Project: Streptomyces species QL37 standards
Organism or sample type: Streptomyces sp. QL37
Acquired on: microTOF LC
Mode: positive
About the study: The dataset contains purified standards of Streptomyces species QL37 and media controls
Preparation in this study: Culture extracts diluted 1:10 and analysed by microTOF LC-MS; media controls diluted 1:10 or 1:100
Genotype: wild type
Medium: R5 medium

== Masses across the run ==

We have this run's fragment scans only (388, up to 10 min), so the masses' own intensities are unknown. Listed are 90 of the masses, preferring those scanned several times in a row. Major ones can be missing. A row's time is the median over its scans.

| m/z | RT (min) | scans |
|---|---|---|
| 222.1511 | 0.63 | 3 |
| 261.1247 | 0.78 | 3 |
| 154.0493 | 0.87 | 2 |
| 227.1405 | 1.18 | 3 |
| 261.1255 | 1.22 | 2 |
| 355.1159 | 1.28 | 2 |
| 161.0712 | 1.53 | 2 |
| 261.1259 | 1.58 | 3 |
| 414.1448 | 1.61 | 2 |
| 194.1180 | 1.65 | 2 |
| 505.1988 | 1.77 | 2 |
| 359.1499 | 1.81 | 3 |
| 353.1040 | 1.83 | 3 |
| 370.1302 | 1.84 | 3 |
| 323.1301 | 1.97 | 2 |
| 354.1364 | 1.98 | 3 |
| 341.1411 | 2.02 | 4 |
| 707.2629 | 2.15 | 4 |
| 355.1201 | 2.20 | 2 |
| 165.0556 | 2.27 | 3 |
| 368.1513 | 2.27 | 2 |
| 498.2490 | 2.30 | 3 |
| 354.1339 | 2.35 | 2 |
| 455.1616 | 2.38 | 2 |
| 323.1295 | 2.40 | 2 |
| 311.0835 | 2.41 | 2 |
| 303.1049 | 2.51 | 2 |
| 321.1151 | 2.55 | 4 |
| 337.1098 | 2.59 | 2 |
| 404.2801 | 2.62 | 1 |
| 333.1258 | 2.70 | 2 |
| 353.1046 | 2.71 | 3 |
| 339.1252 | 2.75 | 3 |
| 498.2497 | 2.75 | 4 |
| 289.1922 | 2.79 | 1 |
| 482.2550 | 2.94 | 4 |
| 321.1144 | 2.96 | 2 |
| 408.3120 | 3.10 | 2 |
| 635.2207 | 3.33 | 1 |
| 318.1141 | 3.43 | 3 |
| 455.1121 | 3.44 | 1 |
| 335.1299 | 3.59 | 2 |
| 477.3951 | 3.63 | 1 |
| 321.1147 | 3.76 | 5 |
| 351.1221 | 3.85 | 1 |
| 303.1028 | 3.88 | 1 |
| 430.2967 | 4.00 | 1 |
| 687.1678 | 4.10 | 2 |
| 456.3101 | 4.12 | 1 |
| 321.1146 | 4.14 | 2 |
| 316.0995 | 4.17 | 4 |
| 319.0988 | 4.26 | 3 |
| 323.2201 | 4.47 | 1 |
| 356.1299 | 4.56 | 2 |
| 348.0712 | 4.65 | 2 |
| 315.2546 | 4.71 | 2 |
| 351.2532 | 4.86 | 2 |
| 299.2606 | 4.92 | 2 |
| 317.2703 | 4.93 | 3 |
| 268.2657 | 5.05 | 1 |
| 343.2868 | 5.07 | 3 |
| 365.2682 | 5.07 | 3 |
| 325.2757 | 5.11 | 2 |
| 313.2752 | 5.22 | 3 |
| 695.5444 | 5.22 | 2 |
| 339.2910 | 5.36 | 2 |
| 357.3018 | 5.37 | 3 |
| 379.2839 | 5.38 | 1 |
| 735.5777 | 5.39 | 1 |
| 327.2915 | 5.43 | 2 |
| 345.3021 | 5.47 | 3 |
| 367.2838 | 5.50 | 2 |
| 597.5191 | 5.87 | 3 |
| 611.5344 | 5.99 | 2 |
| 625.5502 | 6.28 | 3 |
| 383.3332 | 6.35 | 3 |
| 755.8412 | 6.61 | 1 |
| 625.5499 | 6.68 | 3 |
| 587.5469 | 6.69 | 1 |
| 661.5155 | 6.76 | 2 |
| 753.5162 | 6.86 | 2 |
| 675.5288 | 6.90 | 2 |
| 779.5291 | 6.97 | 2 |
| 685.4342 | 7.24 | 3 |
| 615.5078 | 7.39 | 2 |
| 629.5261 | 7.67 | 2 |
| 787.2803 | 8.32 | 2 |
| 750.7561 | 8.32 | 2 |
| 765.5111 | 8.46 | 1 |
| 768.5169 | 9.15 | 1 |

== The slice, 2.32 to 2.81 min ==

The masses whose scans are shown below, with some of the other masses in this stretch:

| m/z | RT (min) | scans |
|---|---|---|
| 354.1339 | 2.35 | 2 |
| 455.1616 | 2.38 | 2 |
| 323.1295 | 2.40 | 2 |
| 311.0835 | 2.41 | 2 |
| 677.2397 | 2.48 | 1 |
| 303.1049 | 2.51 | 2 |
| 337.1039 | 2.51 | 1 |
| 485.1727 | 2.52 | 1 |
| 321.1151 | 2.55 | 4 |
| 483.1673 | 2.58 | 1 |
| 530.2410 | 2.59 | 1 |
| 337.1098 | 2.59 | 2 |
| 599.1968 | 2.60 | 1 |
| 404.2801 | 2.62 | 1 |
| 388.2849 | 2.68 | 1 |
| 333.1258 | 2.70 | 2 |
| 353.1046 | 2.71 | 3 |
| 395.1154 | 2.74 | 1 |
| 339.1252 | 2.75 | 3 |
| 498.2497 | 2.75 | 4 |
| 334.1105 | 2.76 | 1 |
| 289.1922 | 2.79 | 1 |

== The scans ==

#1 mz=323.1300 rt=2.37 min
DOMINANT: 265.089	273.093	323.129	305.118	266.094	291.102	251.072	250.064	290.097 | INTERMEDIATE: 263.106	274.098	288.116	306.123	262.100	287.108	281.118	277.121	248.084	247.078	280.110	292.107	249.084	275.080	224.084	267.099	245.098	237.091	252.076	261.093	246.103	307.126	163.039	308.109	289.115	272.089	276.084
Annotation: The ion is C20H19O4+.
Annotated peaks: 323.129 = precursor; 305.118 = C20H17O3+ (loss of H2O); 291.102 = C19H15O3+ (loss of CH4O); 287.108 = C20H15O2+ (loss of 2 H2O); 281.118 = C18H17O3+ (loss of C2H2O); 277.121 = C19H17O2+ (loss of CH2O2); 273.093 = C19H13O2+; 265.089 = C17H13O3+ (loss of C3H6O); 263.106 = C18H15O2+ (loss of C2H4O2); 261.093 = C18H13O2+ (loss of C2H6O2); 251.072 = C16H11O3+ (loss of C4H8O); 247.078 = C17H11O2+ (loss of C3H8O2); 245.098 = C18H13O+ (loss of C2H6O3); 237.091 = C16H13O2+ (loss of C4H6O2); 163.039 = C9H7O3+

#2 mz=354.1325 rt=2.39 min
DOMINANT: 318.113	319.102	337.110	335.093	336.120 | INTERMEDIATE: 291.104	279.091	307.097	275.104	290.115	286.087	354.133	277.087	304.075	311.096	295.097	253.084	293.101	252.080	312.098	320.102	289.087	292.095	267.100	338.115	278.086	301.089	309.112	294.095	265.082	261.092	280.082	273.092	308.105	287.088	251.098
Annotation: Ion formula probably C20H20NO5+.
Annotated peaks: 354.133 = precursor; 337.110 = C20H17O5+ (loss of NH3); 336.120 = C20H18NO4+ (loss of H2O); 318.113 = C20H16NO3+ (loss of 2 H2O); 309.112 = C19H17O4+ (loss of CH3NO); 307.097 = C19H15O4+ (loss of CH5NO); 301.089 = C20H13O3+ (loss of 2 H2O + NH3); 295.097 = C18H15O4+ (loss of C2H5NO); 292.095 = C18H14NO3+ (loss of C2H6O2); 291.104 = C19H15O3+ (loss of CH5NO2); 290.115 = C19H16NO2+ (loss of CH2O2 + H2O); 289.087 = C19H13O3+; 286.087 = C19H12NO2+; 277.087 = C18H13O3+ (loss of C2H7NO2); 275.104 = C19H15O2+ (loss of CH5NO3); 273.092 = C19H13O2+; 267.100 = C17H15O3+ (loss of C3H5NO2); 261.092 = C18H13O2+ (loss of C2H7NO3); 253.084 = C16H13O3+; 252.080 = C19H10N+

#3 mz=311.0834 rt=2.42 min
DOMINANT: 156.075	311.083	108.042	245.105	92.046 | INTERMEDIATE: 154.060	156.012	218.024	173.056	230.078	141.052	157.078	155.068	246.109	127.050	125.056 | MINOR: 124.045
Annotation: Sulfadimethoxine, C12H14N4O4S, [M+H]+, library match (level 2). SMILES c1cc(N)ccc1S(=O)(=O)Nc1cc(OC)nc(OC)n1 The isomer Sulfadoxine (COc1ncnc(NS(=O)(=O)c2ccc(N)cc2)c1OC) fits about as well. Class: Benzene and substituted derivatives.
Annotated peaks: 311.083 = precursor; 245.105 = C12H13N4O2+ (loss of H2O2S); 218.024 = C6H8N3O4S+ (loss of C6H7N); 173.056 = C6H9N2O4+; 156.075 = C6H10N3O2+; 156.012 = C6H6NO2S+; 154.060 = C6H8N3O2+; 127.050 = C5H7N2O2+; 125.056 = C2H9N2O4+

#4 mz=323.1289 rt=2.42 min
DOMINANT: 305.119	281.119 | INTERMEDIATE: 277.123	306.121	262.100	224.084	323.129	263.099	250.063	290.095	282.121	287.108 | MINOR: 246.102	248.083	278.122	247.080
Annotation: Ion formula probably C20H19O4+.
Annotated peaks: 323.129 = precursor; 305.119 = C20H17O3+ (loss of H2O); 287.108 = C20H15O2+ (loss of 2 H2O); 281.119 = C18H17O3+ (loss of C2H2O); 277.123 = C19H17O2+ (loss of CH2O2)

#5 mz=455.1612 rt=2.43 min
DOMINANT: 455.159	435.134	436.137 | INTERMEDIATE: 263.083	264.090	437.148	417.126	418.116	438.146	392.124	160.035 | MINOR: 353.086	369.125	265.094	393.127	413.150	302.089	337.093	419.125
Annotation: Mass differences fit H2O to 437.148. Candidate ion formulas, none certain: C20H28N2O8P+ 0.18; C27H23N2O5+ 0.18.

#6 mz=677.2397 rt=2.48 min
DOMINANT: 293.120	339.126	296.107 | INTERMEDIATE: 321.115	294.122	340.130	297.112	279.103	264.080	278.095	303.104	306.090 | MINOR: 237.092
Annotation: Ion formula probably C40H37O10+.
Annotated peaks: 279.103 = C18H15O3+; 237.092 = C16H13O2+

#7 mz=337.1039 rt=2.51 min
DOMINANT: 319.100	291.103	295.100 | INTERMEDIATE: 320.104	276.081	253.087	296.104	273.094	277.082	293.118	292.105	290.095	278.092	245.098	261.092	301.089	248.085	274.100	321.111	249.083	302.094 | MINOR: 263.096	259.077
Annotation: [M+H]+ of C20H16O5, probably COc1cccc2c1C(=O)c1ccc3c(c1C2=O)C(=O)CC(C)(O)C3. Likely class: Angucyclines.
Chance of each structure for C20H16O5 [M+H]+: COc1cccc2c1C(=O)c1ccc3c(c1C2=O)C(=O)CC(C)(O)C3, p=0.73; Fujianmycin B, COc1cccc2c1C(=O)c1ccc3c(c1C2=O)C(=O)CC(C)C3O, p=0.04; not listed, p=0.23
Annotated peaks: 319.100 = C20H15O4+ (loss of H2O); 301.089 = C20H13O3+ (loss of 2 H2O); 293.118 = C19H17O3+ (loss of CO2); 291.103 = C19H15O3+ (loss of CH2O2); 273.094 = C19H13O2+ (loss of CH2O2 + H2O); 261.092 = C18H13O2+ (loss of C2H4O3); 259.077 = C18H11O2+ (loss of C2H6O3); 253.087 = C16H13O3+ (loss of C4H4O2); 245.098 = C18H13O+ (loss of C2H4O4)

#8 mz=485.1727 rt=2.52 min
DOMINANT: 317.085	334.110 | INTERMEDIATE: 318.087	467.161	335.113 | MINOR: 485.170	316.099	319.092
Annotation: Reads as iron adduct ion (FeC18H37O11+). This scan alone may not settle the call.

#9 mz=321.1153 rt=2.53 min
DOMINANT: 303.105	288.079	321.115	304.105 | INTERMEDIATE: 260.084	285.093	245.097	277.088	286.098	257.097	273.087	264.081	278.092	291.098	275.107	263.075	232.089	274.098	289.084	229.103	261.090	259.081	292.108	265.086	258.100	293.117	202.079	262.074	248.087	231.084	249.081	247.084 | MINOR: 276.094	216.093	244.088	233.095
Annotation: Ion formula probably C20H17O4+.
Annotated peaks: 321.115 = precursor; 303.105 = C20H15O3+ (loss of H2O); 293.117 = C19H17O3+ (loss of CO); 291.098 = C19H15O3+ (loss of CH2O); 285.093 = C20H13O2+ (loss of 2 H2O); 277.088 = C18H13O3+ (loss of C2H4O); 275.107 = C19H15O2+ (loss of CH2O2); 265.086 = C17H13O3+ (loss of C3H4O); 257.097 = C19H13O+ (loss of CH2O2 + H2O); 245.097 = C18H13O+ (loss of C2H4O3); 229.103 = C18H13+ (loss of C2H4O4)

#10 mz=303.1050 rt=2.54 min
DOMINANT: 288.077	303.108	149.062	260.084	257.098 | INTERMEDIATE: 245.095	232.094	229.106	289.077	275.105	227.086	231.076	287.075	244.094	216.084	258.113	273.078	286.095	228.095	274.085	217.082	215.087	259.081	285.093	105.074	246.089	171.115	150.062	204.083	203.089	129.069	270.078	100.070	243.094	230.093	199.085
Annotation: Mass differences fit CH2O2 to 257.098, C2H2O3 to 229.106.

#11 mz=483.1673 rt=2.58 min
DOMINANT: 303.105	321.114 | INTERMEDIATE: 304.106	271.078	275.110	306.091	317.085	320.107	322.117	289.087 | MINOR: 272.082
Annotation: Ion formula probably C26H27O9+.
Annotated peaks: 321.114 = C20H17O4+; 317.085 = C13H17O9+; 289.087 = C19H13O3+; 275.110 = C12H19O7+; 271.078 = C19H11O2+

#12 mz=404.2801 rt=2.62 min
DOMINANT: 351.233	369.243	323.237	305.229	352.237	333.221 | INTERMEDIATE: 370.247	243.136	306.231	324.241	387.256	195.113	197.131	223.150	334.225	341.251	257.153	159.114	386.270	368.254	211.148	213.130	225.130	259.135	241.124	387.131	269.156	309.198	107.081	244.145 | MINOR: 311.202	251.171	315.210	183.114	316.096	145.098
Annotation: The ion is C24H38NO4+. Likely class: Steroids and steroid derivatives.
Chance of each structure for C24H34O4 [M+NH4]+: 3,12-Dioxo-5beta-chol-14-en-24-oic Acid, CC(CCC(=O)O)C1CC=C2C3CCC4CC(=O)CCC4(C)C3CC(=O)C21C, p=0.27; not listed, p=0.73
Annotated peaks: 387.256 = C24H35O4+ (loss of NH3); 386.270 = C24H36NO3+ (loss of H2O); 369.243 = C24H33O3+ (loss of H2O + NH3); 368.254 = C24H34NO2+ (loss of 2 H2O); 351.233 = C24H31O2+ (loss of 2 H2O + NH3); 341.251 = C23H33O2+ (loss of CH5NO2); 333.221 = C24H29O+; 323.237 = C23H31O+; 315.210 = C24H27+; 311.202 = C21H27O2+; 305.229 = C23H29+; 259.135 = C16H19O3+; 257.153 = C17H21O2+; 243.136 = C16H19O2+; 211.148 = C16H19+; 197.131 = C15H17+

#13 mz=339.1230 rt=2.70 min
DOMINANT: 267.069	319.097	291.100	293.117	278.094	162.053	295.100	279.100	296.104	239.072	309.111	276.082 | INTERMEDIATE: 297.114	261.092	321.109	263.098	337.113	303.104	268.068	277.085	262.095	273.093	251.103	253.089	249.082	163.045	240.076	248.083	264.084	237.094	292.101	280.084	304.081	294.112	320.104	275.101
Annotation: Ion formula probably C20H19O5+.
Annotated peaks: 321.109 = C20H17O4+ (loss of H2O); 309.111 = C19H17O4+ (loss of CH2O); 303.104 = C20H15O3+ (loss of 2 H2O); 297.114 = C18H17O4+ (loss of C2H2O); 295.100 = C18H15O4+ (loss of C2H4O); 293.117 = C19H17O3+ (loss of CH2O2); 291.100 = C19H15O3+ (loss of CH4O2); 279.100 = C18H15O3+ (loss of C2H4O2); 277.085 = C18H13O3+ (loss of C2H6O2); 273.093 = C19H13O2+; 261.092 = C18H13O2+ (loss of C2H6O3); 239.072 = C15H11O3+; 237.094 = C16H13O2+

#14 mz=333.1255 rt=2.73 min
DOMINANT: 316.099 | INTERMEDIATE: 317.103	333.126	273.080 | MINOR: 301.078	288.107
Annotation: Likely metal adduct ion.

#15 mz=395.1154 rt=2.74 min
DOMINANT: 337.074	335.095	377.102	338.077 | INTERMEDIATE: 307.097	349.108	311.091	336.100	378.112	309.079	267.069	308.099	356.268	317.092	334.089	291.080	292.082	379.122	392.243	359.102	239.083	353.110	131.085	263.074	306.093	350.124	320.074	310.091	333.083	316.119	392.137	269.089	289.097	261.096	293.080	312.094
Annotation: C22H19O7+; most likely C22H18O7 as [M+H]+. No structure assigned.
Chance of each structure for C22H18O7 [M+H]+: COc1cccc2c1C(=O)c1c(cc3c(c1O)C(=O)CC(O)(CC(C)=O)C3)C2=O (in silico), p=0.12; not listed, p=0.88
Annotated peaks: 377.102 = C22H17O6+ (loss of H2O); 349.108 = C21H17O5+ (loss of CH2O2); 337.074 = C19H13O6+ (loss of C3H6O); 335.095 = C20H15O5+ (loss of C2H4O2); 311.091 = C18H15O5+ (loss of C4H4O2); 309.079 = C18H13O5+ (loss of C4H6O2); 307.097 = C19H15O4+ (loss of C3H4O3); 293.080 = C18H13O4+; 239.083 = C19H11+; 131.085 = C10H11+

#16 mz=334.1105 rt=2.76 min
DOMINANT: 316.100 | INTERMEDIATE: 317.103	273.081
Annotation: Mass differences fit H2O to 316.100. Candidate ion formulas, none certain: C20H16NO4+ 0.88. The first would be C20H15NO4 as [M+H]+.

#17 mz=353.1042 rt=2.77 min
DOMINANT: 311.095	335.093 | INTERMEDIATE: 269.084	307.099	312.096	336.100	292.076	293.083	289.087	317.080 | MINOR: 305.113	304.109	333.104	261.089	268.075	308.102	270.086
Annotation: [M+H]+ of C20H16O6. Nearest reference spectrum 3,6-dihydroxy-8-methoxy-3-methyl-2,4-dihydrobenzo[a]anthracene-1,7,12-trione, O(C)c1cccc2c1C(=O)c1c(O)cc3c(c1C2=O)C(=O)CC(C)(O)C3; the fit is partial, so an isomer is as likely. Belongs to Phenylpropanoids and polyketides / Angucyclines.
Annotated peaks: 335.093 = C20H15O5+ (loss of H2O); 317.080 = C20H13O4+ (loss of 2 H2O); 311.095 = C18H15O5+ (loss of C2H2O); 307.099 = C19H15O4+ (loss of CH2O2); 293.083 = C18H13O4+ (loss of C2H4O2); 289.087 = C19H13O3+ (loss of CH2O2 + H2O); 269.084 = C16H13O4+ (loss of C4H4O2); 261.089 = C18H13O2+ (loss of C2H4O4)

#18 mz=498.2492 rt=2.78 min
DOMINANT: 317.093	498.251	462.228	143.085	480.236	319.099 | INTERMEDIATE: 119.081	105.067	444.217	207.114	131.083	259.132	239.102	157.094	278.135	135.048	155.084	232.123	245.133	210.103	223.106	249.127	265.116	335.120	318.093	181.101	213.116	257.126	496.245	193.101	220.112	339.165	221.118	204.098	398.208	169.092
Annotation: Mass differences fit H2O to 480.236, 2 H2O to 462.228, 3 H2O to 444.217.

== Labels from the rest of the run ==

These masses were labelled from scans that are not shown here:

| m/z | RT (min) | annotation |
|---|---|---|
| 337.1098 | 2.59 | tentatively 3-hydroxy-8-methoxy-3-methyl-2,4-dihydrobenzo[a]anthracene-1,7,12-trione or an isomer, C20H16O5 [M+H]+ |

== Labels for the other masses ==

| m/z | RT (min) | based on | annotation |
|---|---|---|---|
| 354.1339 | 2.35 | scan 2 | tentatively C20H20NO5+ |
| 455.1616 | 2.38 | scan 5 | unlabelled |
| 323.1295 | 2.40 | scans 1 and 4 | C20H19O4+ |
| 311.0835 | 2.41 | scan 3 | putatively Sulfadimethoxine or an isomer, C12H14N4O4S [M+H]+, often an added standard |
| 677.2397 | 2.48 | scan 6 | tentatively C40H37O10+ |
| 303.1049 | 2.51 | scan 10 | unlabelled |
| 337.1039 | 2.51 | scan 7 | likely COc1cccc2c1C(=O)c1ccc3c(c1C2=O)C(=O)CC(C)(O)C3, C20H16O5 [M+H]+ |
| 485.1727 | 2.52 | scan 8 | probably an iron adduct ion |
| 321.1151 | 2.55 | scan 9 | tentatively C20H17O4+ |
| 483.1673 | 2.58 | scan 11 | tentatively C26H27O9+ |
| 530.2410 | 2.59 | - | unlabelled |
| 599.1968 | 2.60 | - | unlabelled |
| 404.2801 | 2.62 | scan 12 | C24H38NO4+ |
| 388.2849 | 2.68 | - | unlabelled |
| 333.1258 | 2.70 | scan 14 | probably a metal adduct ion |
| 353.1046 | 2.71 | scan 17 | tentatively 3,6-dihydroxy-8-methoxy-3-methyl-2,4-dihydrobenzo[a]anthracene-1,7,12-trione or an isomer, C20H16O6 [M+H]+ |
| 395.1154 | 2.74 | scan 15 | probably C22H18O7 [M+H]+ |
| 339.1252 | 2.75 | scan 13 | tentatively C20H19O5+ |
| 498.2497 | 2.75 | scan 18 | unlabelled |
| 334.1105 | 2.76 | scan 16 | unlabelled |
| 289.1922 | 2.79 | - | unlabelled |